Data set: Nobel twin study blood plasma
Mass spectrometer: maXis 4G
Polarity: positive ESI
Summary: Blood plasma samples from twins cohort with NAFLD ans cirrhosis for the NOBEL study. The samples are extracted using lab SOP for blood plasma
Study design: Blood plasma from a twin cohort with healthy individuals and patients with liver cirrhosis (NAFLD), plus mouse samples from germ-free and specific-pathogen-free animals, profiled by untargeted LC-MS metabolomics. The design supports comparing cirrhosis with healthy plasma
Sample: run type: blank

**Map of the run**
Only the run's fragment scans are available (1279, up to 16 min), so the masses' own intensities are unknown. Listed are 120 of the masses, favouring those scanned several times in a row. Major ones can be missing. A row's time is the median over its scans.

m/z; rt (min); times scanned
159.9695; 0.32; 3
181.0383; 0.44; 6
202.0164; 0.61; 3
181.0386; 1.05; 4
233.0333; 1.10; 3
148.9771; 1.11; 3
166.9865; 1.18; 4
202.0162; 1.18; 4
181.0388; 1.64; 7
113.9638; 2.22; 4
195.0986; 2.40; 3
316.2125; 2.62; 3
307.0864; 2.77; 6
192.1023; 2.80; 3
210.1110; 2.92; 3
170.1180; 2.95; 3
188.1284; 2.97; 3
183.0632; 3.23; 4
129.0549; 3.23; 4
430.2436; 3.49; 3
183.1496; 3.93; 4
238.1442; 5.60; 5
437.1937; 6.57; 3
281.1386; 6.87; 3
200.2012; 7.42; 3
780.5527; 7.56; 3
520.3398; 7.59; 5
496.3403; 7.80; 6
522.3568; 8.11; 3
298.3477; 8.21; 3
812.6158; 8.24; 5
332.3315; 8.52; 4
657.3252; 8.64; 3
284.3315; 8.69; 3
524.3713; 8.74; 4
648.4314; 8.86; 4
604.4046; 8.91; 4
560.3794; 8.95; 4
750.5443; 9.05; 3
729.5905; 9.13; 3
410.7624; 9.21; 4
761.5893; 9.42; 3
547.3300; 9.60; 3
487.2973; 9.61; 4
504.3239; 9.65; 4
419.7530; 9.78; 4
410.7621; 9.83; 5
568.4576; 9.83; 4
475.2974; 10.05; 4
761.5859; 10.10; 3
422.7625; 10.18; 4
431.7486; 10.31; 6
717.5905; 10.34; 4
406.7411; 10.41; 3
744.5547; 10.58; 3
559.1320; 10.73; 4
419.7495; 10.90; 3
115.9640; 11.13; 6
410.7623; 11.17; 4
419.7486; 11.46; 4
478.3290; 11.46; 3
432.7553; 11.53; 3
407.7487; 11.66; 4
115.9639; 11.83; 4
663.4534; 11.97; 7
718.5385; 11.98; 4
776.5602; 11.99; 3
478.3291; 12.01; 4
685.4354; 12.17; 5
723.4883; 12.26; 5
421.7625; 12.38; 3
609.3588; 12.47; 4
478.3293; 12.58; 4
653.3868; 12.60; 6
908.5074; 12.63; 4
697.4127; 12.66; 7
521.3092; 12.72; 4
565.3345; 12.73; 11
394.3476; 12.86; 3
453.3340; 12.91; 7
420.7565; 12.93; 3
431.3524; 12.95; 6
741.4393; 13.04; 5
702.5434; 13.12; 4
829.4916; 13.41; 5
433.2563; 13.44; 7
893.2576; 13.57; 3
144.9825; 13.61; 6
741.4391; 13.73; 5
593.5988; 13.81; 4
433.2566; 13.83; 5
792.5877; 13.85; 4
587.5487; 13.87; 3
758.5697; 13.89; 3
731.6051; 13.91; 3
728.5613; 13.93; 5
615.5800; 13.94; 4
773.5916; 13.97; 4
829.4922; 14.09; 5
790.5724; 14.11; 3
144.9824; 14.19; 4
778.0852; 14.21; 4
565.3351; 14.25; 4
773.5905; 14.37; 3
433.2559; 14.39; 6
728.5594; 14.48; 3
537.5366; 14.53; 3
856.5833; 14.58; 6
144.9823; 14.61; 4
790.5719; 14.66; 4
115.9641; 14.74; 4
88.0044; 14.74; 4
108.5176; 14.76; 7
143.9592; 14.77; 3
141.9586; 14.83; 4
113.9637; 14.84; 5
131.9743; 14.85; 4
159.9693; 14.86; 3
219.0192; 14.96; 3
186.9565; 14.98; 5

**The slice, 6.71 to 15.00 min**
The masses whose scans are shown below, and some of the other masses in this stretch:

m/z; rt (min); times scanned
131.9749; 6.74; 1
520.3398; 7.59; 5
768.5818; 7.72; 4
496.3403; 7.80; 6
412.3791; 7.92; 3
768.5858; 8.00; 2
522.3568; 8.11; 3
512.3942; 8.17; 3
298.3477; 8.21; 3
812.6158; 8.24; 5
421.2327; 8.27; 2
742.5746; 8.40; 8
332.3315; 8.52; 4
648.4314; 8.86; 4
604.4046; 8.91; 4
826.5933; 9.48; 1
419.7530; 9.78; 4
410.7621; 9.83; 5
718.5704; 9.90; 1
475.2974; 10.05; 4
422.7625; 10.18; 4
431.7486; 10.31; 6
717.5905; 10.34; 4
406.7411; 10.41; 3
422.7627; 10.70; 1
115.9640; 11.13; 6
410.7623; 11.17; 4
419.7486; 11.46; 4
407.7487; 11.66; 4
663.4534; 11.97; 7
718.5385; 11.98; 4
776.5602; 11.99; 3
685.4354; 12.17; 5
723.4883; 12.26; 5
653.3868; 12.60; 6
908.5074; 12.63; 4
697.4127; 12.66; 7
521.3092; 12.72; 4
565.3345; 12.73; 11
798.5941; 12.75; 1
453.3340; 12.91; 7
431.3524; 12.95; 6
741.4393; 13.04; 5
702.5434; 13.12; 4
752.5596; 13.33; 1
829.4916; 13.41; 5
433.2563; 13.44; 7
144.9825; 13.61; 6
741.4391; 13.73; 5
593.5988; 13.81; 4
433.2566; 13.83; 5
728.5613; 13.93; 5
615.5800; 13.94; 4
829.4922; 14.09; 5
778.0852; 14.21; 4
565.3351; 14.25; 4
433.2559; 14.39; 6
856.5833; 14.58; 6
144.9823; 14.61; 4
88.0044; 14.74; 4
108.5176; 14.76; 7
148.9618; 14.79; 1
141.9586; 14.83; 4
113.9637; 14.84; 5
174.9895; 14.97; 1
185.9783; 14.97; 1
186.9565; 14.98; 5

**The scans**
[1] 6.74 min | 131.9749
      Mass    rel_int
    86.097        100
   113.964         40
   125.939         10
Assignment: Ion formula probably C3H2NO3S+.

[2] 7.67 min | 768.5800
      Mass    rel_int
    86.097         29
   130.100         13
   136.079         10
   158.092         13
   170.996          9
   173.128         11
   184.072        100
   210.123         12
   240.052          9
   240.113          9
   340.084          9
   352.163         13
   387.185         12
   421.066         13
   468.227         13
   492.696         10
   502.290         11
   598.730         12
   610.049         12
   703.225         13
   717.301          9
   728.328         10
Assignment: No confident formula. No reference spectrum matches.

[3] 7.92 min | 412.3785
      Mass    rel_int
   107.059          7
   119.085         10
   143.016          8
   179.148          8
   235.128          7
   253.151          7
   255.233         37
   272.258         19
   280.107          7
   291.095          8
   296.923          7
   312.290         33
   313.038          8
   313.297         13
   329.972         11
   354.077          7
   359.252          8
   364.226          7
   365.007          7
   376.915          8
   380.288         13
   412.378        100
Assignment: Ion formula probably C25H50NO3+.

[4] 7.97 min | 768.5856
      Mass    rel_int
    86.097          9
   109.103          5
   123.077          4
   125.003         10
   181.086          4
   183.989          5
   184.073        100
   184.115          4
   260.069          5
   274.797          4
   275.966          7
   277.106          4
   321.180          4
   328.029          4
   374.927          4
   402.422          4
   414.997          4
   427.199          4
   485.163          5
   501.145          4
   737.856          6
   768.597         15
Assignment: Tentatively the lipid PC O-36:4 (C44H82NO7P, [M+H]+). A better scan would help confirm this. Confidence 0.69.
Annotated peaks:
- 86.097: C5H12N+
- 768.597: precursor

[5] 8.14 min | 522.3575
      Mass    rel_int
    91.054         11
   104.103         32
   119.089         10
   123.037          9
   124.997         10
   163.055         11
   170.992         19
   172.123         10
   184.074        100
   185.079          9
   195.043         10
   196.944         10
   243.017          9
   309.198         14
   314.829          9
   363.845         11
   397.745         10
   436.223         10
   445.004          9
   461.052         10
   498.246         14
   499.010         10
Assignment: No confident formula. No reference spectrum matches.

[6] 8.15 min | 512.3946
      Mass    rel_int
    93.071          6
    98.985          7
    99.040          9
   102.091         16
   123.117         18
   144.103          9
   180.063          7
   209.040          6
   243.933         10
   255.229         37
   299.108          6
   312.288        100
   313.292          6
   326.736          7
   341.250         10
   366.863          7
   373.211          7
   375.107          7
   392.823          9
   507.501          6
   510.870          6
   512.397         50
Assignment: Ion formula probably C29H54NO6+. Confidence 0.83.
Annotated peaks:
- 102.091: C5H12NO+
- 123.117: C9H15+
- 312.288: C19H38NO2+
- 512.397: precursor

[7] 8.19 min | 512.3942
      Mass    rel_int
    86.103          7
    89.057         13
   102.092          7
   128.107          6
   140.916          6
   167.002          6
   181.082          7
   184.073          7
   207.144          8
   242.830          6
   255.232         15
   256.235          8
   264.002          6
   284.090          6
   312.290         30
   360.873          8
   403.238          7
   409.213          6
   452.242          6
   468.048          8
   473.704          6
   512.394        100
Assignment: Ion formula probably C29H54NO6+.

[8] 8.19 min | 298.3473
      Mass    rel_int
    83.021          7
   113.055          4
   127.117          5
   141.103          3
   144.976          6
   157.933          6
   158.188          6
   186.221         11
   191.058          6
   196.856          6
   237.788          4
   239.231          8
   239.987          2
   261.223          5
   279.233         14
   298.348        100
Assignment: Ion formula probably C20H44N+.

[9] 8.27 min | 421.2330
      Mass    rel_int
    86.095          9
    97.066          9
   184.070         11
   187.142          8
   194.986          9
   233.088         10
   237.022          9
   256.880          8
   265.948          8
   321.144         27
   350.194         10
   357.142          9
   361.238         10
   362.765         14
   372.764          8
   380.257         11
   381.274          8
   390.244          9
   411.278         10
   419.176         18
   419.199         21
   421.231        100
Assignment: No confident formula. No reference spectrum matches.

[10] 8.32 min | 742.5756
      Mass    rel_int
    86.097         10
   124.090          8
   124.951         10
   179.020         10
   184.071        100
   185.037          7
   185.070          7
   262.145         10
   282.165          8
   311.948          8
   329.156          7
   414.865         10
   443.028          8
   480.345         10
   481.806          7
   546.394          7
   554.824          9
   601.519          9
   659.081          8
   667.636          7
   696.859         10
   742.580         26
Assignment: Ion formula probably C42H81NO7P+.

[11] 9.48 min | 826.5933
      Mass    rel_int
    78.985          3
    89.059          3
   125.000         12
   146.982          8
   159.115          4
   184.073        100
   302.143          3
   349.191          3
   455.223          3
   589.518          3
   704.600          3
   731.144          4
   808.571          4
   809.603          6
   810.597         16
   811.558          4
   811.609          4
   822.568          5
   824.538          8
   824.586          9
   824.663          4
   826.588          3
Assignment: Ion C46H85NO9P+, likely [M+H]+ of C46H84NO9P; structure open. Confidence 0.75.
Annotated peaks:
- 125.000: C2H6O4P+

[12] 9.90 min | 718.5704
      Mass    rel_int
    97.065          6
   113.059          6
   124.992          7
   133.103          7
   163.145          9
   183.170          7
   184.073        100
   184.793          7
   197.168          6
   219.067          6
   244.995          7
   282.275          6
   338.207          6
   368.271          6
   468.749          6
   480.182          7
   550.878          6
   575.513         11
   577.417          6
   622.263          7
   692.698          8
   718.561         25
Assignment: Tentatively the lipid PC O-32:1 (C40H80NO7P, [M+H]+). A better scan would help confirm this. Confidence 0.68.
Annotated peaks:
- 97.065: C6H9O+
- 113.059: C6H9O2+

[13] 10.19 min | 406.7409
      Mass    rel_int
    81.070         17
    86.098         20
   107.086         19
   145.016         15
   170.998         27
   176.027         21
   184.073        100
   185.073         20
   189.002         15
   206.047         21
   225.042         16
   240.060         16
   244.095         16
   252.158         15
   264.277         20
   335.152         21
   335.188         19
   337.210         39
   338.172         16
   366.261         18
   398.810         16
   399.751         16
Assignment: No confident formula. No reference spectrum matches.

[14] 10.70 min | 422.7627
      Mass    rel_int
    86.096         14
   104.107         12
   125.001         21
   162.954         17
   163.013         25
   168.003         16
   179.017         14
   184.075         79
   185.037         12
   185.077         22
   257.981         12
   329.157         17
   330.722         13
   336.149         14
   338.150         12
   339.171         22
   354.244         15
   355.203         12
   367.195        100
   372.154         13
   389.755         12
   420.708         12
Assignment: No confident formula. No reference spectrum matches.

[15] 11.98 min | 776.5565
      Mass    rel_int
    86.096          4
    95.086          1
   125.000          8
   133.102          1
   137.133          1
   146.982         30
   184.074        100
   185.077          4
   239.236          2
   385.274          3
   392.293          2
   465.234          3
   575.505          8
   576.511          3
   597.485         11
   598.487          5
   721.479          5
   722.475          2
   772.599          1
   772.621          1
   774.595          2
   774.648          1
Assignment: Ion formula probably C45H79NO7P+. Confidence 0.63. Class: Glycerophospholipids.
Annotated peaks:
- 125.000: C2H6O4P+
- 575.505: C37H67O4+

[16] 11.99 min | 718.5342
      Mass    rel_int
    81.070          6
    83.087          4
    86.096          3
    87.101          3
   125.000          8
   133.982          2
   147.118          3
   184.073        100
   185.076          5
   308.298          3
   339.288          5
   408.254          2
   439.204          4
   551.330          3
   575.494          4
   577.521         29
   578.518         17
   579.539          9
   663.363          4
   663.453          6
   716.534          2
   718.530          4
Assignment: Ion formula C39H77NO8P+; adduct and structure open. Confidence 0.98. Class: Glycerophospholipids. A better scan would help confirm this.
Annotated peaks:
- 81.070: C6H9+
- 125.000: C2H6O4P+
- 339.288: C21H39O3+
- 577.521: C37H69O4+
- 718.530: precursor

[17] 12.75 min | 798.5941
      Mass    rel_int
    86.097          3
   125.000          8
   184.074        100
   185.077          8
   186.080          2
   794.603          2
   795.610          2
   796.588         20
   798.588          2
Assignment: Ion formula probably C45H83NO8P+.

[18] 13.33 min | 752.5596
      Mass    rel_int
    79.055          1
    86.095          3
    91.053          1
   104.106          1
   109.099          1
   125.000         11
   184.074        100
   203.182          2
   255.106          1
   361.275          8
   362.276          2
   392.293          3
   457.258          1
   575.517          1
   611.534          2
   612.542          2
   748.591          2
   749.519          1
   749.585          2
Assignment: Ion formula probably C43H79NO7P+. Confidence 0.84. Class: Glycerophospholipids. A better scan would help confirm this.
Annotated peaks:
- 125.000: C2H6O4P+
- 361.275: C23H37O3+

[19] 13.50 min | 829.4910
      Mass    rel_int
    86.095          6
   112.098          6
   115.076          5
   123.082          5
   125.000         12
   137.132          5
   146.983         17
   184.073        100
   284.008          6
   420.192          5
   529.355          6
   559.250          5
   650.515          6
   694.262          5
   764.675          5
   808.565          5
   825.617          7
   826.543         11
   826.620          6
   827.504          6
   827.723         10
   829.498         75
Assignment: No confident formula. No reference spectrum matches.

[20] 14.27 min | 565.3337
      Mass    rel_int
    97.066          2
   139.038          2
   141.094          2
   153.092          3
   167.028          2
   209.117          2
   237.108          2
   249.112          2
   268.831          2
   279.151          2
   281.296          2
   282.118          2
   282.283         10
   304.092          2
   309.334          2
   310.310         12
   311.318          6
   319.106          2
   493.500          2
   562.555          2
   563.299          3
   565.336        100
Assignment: No confident formula. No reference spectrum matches.

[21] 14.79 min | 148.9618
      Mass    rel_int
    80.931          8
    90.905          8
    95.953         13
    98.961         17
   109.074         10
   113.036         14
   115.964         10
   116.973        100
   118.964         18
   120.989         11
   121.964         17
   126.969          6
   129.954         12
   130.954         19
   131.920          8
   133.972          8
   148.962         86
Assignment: Reads as inorganic or metal-containing ion. Confidence 0.65.

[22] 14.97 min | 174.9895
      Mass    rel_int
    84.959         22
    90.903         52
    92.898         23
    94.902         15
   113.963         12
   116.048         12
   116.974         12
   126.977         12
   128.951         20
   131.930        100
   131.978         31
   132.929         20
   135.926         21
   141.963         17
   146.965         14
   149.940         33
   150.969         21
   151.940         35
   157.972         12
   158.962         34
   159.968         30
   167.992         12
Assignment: Reads as inorganic or metal-containing ion. Confidence 0.65.

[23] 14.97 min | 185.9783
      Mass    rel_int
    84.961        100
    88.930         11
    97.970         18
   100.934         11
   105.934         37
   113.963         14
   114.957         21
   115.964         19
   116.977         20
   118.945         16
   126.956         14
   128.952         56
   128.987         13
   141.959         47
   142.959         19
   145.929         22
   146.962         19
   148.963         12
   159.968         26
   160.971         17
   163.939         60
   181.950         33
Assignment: Reads as inorganic or metal-containing ion. Confidence 0.65.

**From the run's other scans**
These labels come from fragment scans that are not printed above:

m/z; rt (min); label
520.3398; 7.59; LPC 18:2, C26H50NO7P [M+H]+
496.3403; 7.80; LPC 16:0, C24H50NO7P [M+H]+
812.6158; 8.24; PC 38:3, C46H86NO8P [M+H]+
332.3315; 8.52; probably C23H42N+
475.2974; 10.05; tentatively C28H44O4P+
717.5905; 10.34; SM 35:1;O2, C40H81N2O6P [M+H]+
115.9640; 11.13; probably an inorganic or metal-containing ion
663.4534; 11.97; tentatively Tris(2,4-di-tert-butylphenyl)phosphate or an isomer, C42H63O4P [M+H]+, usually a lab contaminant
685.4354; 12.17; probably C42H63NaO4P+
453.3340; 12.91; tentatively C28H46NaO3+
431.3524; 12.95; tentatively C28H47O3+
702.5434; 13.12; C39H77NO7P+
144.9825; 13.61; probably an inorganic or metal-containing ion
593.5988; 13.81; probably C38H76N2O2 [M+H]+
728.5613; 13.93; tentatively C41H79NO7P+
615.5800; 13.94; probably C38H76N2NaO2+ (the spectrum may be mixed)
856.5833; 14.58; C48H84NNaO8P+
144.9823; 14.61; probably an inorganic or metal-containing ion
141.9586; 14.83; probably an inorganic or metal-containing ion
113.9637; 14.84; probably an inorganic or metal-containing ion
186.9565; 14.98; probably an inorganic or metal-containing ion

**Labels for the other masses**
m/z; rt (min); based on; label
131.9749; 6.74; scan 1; tentatively C3H2NO3S+
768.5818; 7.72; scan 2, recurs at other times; unlabelled (perhaps background, or a peak's tail)
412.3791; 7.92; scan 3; tentatively C25H50NO3+
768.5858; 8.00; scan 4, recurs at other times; tentatively PC O-36:4, C44H82NO7P [M+H]+ (perhaps background, or a peak's tail)
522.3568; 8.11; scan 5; unlabelled
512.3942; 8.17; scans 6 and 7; tentatively C29H54NO6+
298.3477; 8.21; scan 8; tentatively C20H44N+
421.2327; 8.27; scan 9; unlabelled
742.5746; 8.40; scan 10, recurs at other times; tentatively C42H81NO7P+ (perhaps background, or a peak's tail)
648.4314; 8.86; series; probably a PEG-type polymer or detergent, one of a series 44.026 Da apart in neutral mass
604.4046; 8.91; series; probably a PEG-type polymer or detergent, one of a series 44.026 Da apart in neutral mass
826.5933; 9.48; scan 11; probably C46H84NO9P [M+H]+
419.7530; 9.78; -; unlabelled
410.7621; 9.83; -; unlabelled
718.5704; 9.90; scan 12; tentatively PC O-32:1, C40H80NO7P [M+H]+
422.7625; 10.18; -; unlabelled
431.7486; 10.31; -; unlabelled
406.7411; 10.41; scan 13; unlabelled
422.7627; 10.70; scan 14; unlabelled
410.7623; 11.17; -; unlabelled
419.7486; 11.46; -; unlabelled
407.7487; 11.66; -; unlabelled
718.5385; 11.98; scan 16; probably C39H77NO8P+
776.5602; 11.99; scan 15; tentatively C45H79NO7P+
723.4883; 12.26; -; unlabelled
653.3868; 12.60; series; probably a PEG-type polymer or detergent, one of a series 44.026 Da apart in neutral mass
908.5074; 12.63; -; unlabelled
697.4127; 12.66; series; probably a PEG-type polymer or detergent, one of a series 44.026 Da apart in neutral mass
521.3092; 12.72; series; probably a PEG-type polymer or detergent, one of a series 44.026 Da apart in neutral mass
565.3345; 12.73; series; probably a PEG-type polymer or detergent, one of a series 44.026 Da apart in neutral mass
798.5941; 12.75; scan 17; perhaps an isotope peak of C45H83NO8P+
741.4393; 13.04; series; probably a PEG-type polymer or detergent, one of a series 44.026 Da apart in neutral mass
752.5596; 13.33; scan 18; tentatively C43H79NO7P+
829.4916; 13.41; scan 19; unlabelled
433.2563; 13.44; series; probably a PEG-type polymer or detergent, one of a series 44.026 Da apart in neutral mass
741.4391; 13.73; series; probably a PEG-type polymer or detergent, one of a series 44.026 Da apart in neutral mass
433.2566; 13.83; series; probably a PEG-type polymer or detergent, one of a series 44.026 Da apart in neutral mass
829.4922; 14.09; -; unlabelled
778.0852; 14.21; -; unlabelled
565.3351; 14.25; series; probably a PEG-type polymer or detergent, one of a series 44.026 Da apart in neutral mass
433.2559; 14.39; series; probably a PEG-type polymer or detergent, one of a series 44.026 Da apart in neutral mass
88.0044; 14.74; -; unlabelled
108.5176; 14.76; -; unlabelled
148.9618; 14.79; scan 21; probably an inorganic or metal-containing ion
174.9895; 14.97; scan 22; probably an inorganic or metal-containing ion
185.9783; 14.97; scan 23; probably an inorganic or metal-containing ion